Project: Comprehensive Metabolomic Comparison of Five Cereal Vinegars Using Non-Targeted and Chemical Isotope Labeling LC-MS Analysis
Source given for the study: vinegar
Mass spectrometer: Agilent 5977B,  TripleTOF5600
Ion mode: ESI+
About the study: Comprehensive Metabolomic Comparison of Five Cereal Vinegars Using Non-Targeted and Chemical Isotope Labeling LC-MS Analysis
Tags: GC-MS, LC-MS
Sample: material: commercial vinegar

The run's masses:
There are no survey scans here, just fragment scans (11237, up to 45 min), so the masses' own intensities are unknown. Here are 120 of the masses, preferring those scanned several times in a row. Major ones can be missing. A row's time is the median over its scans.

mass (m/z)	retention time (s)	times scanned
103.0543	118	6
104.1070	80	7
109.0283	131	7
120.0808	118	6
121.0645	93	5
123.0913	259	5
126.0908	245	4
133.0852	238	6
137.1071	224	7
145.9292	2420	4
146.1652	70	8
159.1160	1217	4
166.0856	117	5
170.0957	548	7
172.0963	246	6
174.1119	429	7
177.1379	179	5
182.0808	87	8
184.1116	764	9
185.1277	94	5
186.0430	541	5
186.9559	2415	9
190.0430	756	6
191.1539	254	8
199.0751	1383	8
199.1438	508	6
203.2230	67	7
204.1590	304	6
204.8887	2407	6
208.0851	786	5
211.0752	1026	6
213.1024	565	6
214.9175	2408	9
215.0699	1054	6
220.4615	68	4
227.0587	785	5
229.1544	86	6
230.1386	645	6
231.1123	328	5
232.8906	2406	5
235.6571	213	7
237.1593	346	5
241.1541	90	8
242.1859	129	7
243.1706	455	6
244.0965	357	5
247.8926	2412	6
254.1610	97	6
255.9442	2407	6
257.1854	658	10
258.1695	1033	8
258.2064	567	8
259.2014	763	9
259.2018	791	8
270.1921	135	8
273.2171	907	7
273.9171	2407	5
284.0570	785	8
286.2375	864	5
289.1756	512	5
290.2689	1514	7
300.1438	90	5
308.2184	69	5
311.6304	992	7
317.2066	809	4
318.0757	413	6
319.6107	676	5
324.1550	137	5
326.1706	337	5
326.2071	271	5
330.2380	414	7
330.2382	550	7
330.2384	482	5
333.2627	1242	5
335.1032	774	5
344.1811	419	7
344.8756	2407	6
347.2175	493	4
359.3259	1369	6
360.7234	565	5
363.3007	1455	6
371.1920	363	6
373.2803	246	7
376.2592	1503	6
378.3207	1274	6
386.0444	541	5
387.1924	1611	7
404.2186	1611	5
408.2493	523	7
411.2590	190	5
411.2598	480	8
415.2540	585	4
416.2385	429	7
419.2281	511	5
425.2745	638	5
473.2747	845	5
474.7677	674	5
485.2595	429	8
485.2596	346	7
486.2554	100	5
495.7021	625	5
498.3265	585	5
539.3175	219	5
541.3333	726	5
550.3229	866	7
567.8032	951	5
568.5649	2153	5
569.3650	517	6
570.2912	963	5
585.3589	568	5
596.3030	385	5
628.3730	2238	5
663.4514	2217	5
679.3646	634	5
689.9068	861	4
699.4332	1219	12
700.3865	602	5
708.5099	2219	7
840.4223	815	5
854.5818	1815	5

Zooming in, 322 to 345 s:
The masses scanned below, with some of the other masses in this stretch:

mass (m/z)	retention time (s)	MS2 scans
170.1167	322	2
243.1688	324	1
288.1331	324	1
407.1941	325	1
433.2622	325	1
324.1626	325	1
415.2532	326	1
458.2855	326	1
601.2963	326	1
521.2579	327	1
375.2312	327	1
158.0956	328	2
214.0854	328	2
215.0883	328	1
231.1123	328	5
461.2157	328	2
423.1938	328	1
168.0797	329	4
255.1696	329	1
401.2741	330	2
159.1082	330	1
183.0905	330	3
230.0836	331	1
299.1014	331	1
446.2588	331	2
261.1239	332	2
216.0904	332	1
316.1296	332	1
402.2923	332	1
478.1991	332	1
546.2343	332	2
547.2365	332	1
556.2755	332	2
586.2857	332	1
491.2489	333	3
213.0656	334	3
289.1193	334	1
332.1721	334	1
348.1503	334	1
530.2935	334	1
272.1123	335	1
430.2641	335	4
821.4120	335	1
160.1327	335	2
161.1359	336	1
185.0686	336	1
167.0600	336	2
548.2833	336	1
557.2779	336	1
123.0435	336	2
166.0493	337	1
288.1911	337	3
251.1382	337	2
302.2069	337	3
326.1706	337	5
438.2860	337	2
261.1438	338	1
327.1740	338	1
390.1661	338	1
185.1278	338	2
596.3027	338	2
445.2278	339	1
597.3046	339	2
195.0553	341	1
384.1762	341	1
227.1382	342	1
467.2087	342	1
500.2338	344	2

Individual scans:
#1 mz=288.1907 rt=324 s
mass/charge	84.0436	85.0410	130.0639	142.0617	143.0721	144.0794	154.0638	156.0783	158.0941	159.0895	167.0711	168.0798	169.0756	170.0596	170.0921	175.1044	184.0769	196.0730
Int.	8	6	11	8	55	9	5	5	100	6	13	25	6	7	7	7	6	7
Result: Best ion formula, uncertain: C13H26N3O4+. This spectrum alone may not be enough to confirm it.

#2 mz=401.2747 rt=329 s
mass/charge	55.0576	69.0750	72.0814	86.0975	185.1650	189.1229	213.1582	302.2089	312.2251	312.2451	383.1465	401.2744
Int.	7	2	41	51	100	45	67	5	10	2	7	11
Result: Likely formula C19H36N4O5 ([M+H]+, ion C19H37N4O5+). (p = 0.97).
Assigned peaks: 72.0814 C4H10N+; 86.0975 C5H12N+; 185.1650 C10H21N2O+; 189.1229 C8H17N2O3+; 302.2089 C14H28N3O4+ (C5H9NO lost); 401.2744 C19H37N4O5+ (precursor)

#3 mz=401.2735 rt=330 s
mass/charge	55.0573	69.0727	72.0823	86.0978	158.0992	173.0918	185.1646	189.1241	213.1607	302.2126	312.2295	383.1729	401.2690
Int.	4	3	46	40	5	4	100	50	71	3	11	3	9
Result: Likely formula C19H36N4O5 ([M+H]+, ion C19H37N4O5+). (p = 0.97). Likely class: Polypeptides.
Assigned peaks: 185.1646 C10H21N2O+; 189.1241 C8H17N2O3+; 213.1607 C11H21N2O2+; 312.2295 C16H30N3O3+ (C3H7NO2 lost)

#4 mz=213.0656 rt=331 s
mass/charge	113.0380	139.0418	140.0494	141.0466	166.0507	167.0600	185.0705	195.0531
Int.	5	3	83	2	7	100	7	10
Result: The ion is C12H9N2O2+. (p = 1.00).
Assigned peaks: 113.0380 C9H5+; 140.0494 C10H6N+ (C2H3NO2 lost); 167.0600 C11H7N2+ (CH2O2 lost); 185.0705 C11H9N2O+ (CO lost)

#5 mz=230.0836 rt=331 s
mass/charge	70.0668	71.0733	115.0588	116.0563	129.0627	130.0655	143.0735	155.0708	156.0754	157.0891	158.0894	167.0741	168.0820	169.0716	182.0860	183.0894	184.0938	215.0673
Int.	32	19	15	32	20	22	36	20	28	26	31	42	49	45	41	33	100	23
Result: Best ion formula, uncertain: C10H16NO3S+. Another ion of the same compound would help confirm this. Much of the strong signal is not assigned to this ion.

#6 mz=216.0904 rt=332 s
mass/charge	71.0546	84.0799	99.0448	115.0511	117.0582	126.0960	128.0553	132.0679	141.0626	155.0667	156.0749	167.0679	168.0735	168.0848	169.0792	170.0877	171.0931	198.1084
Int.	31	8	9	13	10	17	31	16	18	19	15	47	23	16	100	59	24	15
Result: By mass alone: 84.0799 C5H10N+.

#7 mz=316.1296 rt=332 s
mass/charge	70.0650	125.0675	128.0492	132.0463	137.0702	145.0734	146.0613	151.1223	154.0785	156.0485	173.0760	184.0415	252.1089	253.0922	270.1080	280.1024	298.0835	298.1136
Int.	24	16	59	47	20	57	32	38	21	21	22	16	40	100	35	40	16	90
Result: Likely formula C16H17N3O4 ([M+H]+, ion C16H18N3O4+).

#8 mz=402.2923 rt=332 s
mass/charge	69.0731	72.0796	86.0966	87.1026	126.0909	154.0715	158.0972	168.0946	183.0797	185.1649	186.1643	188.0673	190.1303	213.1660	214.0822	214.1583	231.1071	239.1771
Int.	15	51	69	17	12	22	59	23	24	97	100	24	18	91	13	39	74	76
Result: By mass alone: 158.0972 C11H12N+, 86.0966 C5H12N+. Commonly read as 86.0966 (leucine or isoleucine immonium), though other structures fit.

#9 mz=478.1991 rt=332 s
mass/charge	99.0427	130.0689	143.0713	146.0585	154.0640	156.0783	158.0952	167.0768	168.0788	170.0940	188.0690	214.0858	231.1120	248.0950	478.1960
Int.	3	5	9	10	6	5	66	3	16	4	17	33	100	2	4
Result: By mass alone: 143.0713 C7H11O3+. Candidate ion formulas, none certain: C17H33N3NaO11+, score 0.28.

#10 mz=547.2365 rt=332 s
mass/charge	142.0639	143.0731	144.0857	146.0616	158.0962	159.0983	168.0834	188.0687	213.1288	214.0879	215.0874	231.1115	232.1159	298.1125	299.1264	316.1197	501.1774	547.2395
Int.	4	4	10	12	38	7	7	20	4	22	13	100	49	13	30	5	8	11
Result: Likely formula C29H31N5O6 ([M+H]+, ion C29H32N5O6+). (p = 0.80) Likely class: Carboxylic acids and derivatives. What was isolated is the M+1 isotope of that ion.

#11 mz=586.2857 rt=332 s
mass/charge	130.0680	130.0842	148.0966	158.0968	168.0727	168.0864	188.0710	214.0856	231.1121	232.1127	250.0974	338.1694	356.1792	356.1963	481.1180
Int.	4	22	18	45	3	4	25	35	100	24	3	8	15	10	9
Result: Best ion formula, uncertain: C29H40N5O8+. (p = 0.55).
Assigned peaks: 148.0966 C6H14NO3+; 158.0968 C11H12N+; 168.0864 C5H14NO5+; 188.0710 C11H10NO2+; 214.0856 C13H12NO2+; 356.1792 C11H26N5O8+; 356.1963 C20H26N3O3+

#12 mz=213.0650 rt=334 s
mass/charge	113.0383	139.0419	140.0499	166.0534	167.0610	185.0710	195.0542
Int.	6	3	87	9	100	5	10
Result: Likely formula C12H8N2O2 ([M+H]+, ion C12H9N2O2+). (p = 0.99).
Assigned peaks: 113.0383 C9H5+; 140.0499 C10H6N+ (C2H3NO2 lost); 167.0610 C11H7N2+ (CH2O2 lost); 185.0710 C11H9N2O+ (CO lost)

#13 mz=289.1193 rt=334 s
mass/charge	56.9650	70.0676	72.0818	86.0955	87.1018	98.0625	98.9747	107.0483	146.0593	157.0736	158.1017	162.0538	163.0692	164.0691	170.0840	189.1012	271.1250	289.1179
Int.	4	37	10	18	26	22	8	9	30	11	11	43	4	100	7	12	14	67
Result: Best ion formula, uncertain: C15H17N2O4+. A better scan would help confirm this.

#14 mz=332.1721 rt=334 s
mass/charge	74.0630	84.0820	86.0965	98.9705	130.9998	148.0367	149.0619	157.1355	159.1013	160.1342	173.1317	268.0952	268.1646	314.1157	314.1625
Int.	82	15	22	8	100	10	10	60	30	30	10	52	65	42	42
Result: Precursor loses H2O to 314.1625. By mass alone: 160.1342 C8H18NO2+, 86.0965 C5H12N+, 84.0820 C5H10N+. Commonly read as 86.0965 (leucine or isoleucine immonium), though other structures fit.

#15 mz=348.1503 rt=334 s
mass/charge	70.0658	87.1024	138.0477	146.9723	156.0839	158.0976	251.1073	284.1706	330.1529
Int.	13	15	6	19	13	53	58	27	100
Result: By mass alone: 158.0976 C11H12N+, 70.0658 C4H8N+.

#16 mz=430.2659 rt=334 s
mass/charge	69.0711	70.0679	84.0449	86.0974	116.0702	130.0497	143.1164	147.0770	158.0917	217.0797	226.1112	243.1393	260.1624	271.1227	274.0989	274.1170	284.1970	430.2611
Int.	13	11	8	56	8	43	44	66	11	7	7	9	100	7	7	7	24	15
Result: Likely formula C19H35N5O6 ([M+H]+, ion C19H36N5O6+). (p = 0.95).
Candidates for C19H35N5O6 [M+H]+, with the chance of each: 0.09 CC(C)CC(NC(=O)C(NC(=O)C(C)N)C(C)C)C(=O)NC(CCC(N)=O)C(=O)O (in silico); 0.03 CCC(C)C(NC(=O)C(NC(=O)C(C)N)C(C)C)C(=O)NC(CCC(N)=O)C(=O)O (in silico); 0.88 none of these
Assigned peaks: 69.0711 C5H9+; 84.0449 C4H6NO+; 86.0974 C5H12N+; 116.0702 C5H10NO2+; 130.0497 C5H8NO3+; 147.0770 C5H11N2O3+; 158.0917 C6H12N3O2+; 243.1393 C16H19O2+; 284.1970 C14H26N3O3+

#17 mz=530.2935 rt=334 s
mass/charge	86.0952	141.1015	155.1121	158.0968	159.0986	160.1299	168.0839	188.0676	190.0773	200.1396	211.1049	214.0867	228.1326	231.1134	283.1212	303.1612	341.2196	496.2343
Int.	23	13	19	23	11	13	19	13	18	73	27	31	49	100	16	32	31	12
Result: By mass alone: 158.0968 C11H12N+.

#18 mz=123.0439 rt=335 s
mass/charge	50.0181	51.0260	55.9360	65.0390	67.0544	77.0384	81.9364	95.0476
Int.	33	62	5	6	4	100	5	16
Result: Likely formula C7H6O2 ([M+H]+, ion C7H7O2+).

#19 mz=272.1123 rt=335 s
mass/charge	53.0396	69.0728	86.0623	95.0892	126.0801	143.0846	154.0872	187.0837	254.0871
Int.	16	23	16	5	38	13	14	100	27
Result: By mass alone: 154.0872 C8H12NO2+, 53.0396 C4H5+.

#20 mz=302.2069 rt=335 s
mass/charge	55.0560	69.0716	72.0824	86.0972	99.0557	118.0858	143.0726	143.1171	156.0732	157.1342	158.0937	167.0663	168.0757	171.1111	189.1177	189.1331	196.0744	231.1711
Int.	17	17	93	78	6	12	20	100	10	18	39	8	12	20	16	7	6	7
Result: Best ion formula, uncertain: C14H28N3O4+. This spectrum alone may not be enough to confirm it. (p = 0.57).
Assigned peaks: 86.0972 C5H12N+; 99.0557 C4H7N2O+; 118.0858 C5H12NO2+; 143.0726 C10H9N+•; 143.1171 C7H15N2O+; 157.1342 C8H17N2O+; 231.1711 C11H23N2O3+ (C3H5NO lost)

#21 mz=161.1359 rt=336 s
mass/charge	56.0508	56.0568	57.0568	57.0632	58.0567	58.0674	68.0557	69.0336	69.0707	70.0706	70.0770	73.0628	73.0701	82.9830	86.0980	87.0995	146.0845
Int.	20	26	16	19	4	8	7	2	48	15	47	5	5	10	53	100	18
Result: The ion is C8H18NO2+. What was isolated is the M+1 isotope of that ion.

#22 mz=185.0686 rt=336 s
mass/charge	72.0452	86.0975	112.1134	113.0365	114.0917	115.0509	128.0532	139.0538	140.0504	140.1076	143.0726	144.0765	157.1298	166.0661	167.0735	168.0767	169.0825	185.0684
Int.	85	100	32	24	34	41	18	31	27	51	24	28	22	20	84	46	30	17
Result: By mass alone: 72.0452 C3H6NO+.

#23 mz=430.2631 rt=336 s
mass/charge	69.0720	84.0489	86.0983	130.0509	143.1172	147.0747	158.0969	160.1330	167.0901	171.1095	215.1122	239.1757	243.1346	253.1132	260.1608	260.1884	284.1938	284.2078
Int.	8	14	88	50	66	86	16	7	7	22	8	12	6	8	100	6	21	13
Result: Likely formula C19H35N5O6 ([M+H]+, ion C19H36N5O6+). (p = 0.92). Likely class: Polypeptides. A better scan would help confirm this.
Candidates for C19H35N5O6 [M+H]+, with the chance of each: 0.08 CC(C)CC(NC(=O)C(NC(=O)C(C)N)C(C)C)C(=O)NC(CCC(N)=O)C(=O)O (in silico); 0.03 CCC(C)C(NC(=O)C(NC(=O)C(C)N)C(C)C)C(=O)NC(CCC(N)=O)C(=O)O (in silico); 0.89 none of these
Assigned peaks: 130.0509 C5H8NO3+; 143.1172 C7H15N2O+; 158.0969 C11H12N+; 160.1330 C8H18NO2+; 239.1757 C13H23N2O2+; 243.1346 C11H19N2O4+; 253.1132 C7H17N4O6+; 260.1608 C11H22N3O4+; 284.1938 C9H26N5O5+; 284.2078 C13H26N5O2+

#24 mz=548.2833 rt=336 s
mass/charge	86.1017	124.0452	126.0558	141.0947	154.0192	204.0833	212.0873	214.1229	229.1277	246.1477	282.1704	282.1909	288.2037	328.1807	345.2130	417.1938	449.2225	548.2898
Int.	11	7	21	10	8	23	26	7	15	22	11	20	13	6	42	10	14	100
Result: By mass alone: 126.0558 C6H8NO2+.

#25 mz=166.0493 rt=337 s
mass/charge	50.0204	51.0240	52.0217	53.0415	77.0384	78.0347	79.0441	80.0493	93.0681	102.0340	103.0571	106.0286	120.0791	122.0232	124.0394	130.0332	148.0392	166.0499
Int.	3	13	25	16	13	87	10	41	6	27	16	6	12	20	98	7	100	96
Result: Likely formula C8H7NO3 ([M+H]+, ion C8H8NO3+). (p = 0.99).
Candidates for C8H7NO3 [M+H]+, with the chance of each: 0.10 2-acetylpyridine-3-carboxylic acid, CC(=O)c1ncccc1C(=O)O; 0.04 6-acetylpyridine-3-carboxylic acid, CC(=O)c1ccc(C(=O)O)cn1; 0.86 none of these
Assigned peaks: 51.0240 C4H3+; 77.0384 C6H5+ (C2H3NO3 lost); 78.0347 C5H4N+ (C3H4O3 lost); 80.0493 C5H6N+ (C3H2O3 lost); 102.0340 C7H4N+ (CH2O2 + H2O lost); 106.0286 C6H4NO+ (C2H4O2 lost); 122.0232 C6H4NO2+ (C2H4O lost); 124.0394 C6H6NO2+ (C2H2O lost); 148.0392 C8H6NO2+ (H2O lost); 166.0499 C8H8NO3+ (precursor)

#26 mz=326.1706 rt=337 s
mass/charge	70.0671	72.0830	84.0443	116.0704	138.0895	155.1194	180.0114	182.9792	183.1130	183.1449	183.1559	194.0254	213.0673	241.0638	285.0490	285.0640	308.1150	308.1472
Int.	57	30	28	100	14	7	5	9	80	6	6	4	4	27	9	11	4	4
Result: Best ion formula, uncertain: C15H24N3O5+. A better scan would help confirm this. (p = 0.84).
Assigned peaks: 84.0443 C4H6NO+; 116.0704 C5H10NO2+; 183.1130 C9H15N2O2+

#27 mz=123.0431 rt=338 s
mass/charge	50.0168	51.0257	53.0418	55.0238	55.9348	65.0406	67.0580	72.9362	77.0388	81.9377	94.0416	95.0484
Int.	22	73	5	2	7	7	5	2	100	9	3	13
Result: Likely formula C7H6O2 ([M+H]+, ion C7H7O2+). (p = 0.95).
Candidates for C7H6O2 [M+H]+, with the chance of each: 0.11 4-hydroxybenzaldehyde, O=Cc1ccc(O)cc1; 0.07 3-Hydroxybenzaldehyde, O=Cc1cccc(O)c1; 0.04 2-Hydroxybenzaldehyde, O=Cc1ccccc1O; 0.78 none of these
Assigned peaks: 77.0388 C6H5+ (CH2O2 lost); 95.0484 C6H7O+ (CO lost)

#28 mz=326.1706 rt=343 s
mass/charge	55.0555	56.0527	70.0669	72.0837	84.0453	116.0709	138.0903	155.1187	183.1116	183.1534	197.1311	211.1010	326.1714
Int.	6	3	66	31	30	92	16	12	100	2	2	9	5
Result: Best ion formula, uncertain: C15H24N3O5+. This spectrum alone may not be enough to confirm it.

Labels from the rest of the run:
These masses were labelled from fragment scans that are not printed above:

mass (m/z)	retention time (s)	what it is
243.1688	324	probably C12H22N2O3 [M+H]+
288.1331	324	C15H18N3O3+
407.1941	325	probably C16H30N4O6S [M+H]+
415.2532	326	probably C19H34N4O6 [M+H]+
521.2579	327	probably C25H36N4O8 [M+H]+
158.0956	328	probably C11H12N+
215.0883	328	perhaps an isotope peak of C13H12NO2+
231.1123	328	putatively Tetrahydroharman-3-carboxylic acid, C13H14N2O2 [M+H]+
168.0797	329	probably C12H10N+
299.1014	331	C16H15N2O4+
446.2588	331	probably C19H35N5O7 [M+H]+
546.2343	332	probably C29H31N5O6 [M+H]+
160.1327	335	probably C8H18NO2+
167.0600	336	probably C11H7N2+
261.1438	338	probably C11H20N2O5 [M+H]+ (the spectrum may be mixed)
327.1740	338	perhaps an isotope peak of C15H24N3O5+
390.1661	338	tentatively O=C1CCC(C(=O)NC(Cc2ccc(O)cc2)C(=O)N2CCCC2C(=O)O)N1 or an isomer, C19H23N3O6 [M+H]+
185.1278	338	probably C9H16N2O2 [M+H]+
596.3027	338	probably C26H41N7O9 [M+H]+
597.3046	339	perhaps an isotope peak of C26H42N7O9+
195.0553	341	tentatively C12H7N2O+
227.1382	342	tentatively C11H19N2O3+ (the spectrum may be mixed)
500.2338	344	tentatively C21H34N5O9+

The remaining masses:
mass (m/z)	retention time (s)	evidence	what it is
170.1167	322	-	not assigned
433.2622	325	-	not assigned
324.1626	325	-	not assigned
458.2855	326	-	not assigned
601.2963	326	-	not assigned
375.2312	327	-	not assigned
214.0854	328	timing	probably [M+H-NH3]+ of the molecule that gives 231.1123 (putatively Tetrahydroharman-3-carboxylic acid)
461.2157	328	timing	probably [2M+H]+ of the molecule that gives 231.1123 (putatively Tetrahydroharman-3-carboxylic acid)
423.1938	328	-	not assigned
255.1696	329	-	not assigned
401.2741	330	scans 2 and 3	probably C19H36N4O5 [M+H]+
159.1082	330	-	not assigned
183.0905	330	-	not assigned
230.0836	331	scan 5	tentatively C10H16NO3S+ (the spectrum may be mixed)
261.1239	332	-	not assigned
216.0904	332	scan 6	not assigned
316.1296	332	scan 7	probably C16H17N3O4 [M+H]+
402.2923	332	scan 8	not assigned
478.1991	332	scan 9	not assigned
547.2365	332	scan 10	perhaps an isotope peak of C29H32N5O6+
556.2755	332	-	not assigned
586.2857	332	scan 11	tentatively C29H40N5O8+
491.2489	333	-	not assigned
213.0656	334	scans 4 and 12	probably C12H8N2O2 [M+H]+
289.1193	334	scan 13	tentatively C15H17N2O4+
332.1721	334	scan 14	not assigned
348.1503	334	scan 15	not assigned
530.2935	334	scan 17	not assigned
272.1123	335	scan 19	not assigned
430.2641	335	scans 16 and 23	probably C19H35N5O6 [M+H]+
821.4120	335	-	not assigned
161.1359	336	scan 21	perhaps an isotope peak of C8H18NO2+
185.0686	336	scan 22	not assigned
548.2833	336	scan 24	not assigned
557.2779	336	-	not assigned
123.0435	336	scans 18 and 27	probably C7H6O2 [M+H]+
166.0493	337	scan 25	probably C8H7NO3 [M+H]+
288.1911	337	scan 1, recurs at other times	tentatively C13H26N3O4+ (perhaps background, or a peak's tail)
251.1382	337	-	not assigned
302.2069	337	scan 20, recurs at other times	tentatively C14H28N3O4+ (perhaps background, or a peak's tail)
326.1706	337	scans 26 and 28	tentatively C15H24N3O5+
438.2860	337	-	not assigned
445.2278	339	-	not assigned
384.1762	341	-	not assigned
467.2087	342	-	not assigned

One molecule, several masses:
- At 328 s, 3 masses probably come from one molecule, putatively Tetrahydroharman-3-carboxylic acid (C13H14N2O2): 231.1123 [M+H]+, 461.2157 [2M+H]+ and 214.0854 [M+H-NH3]+.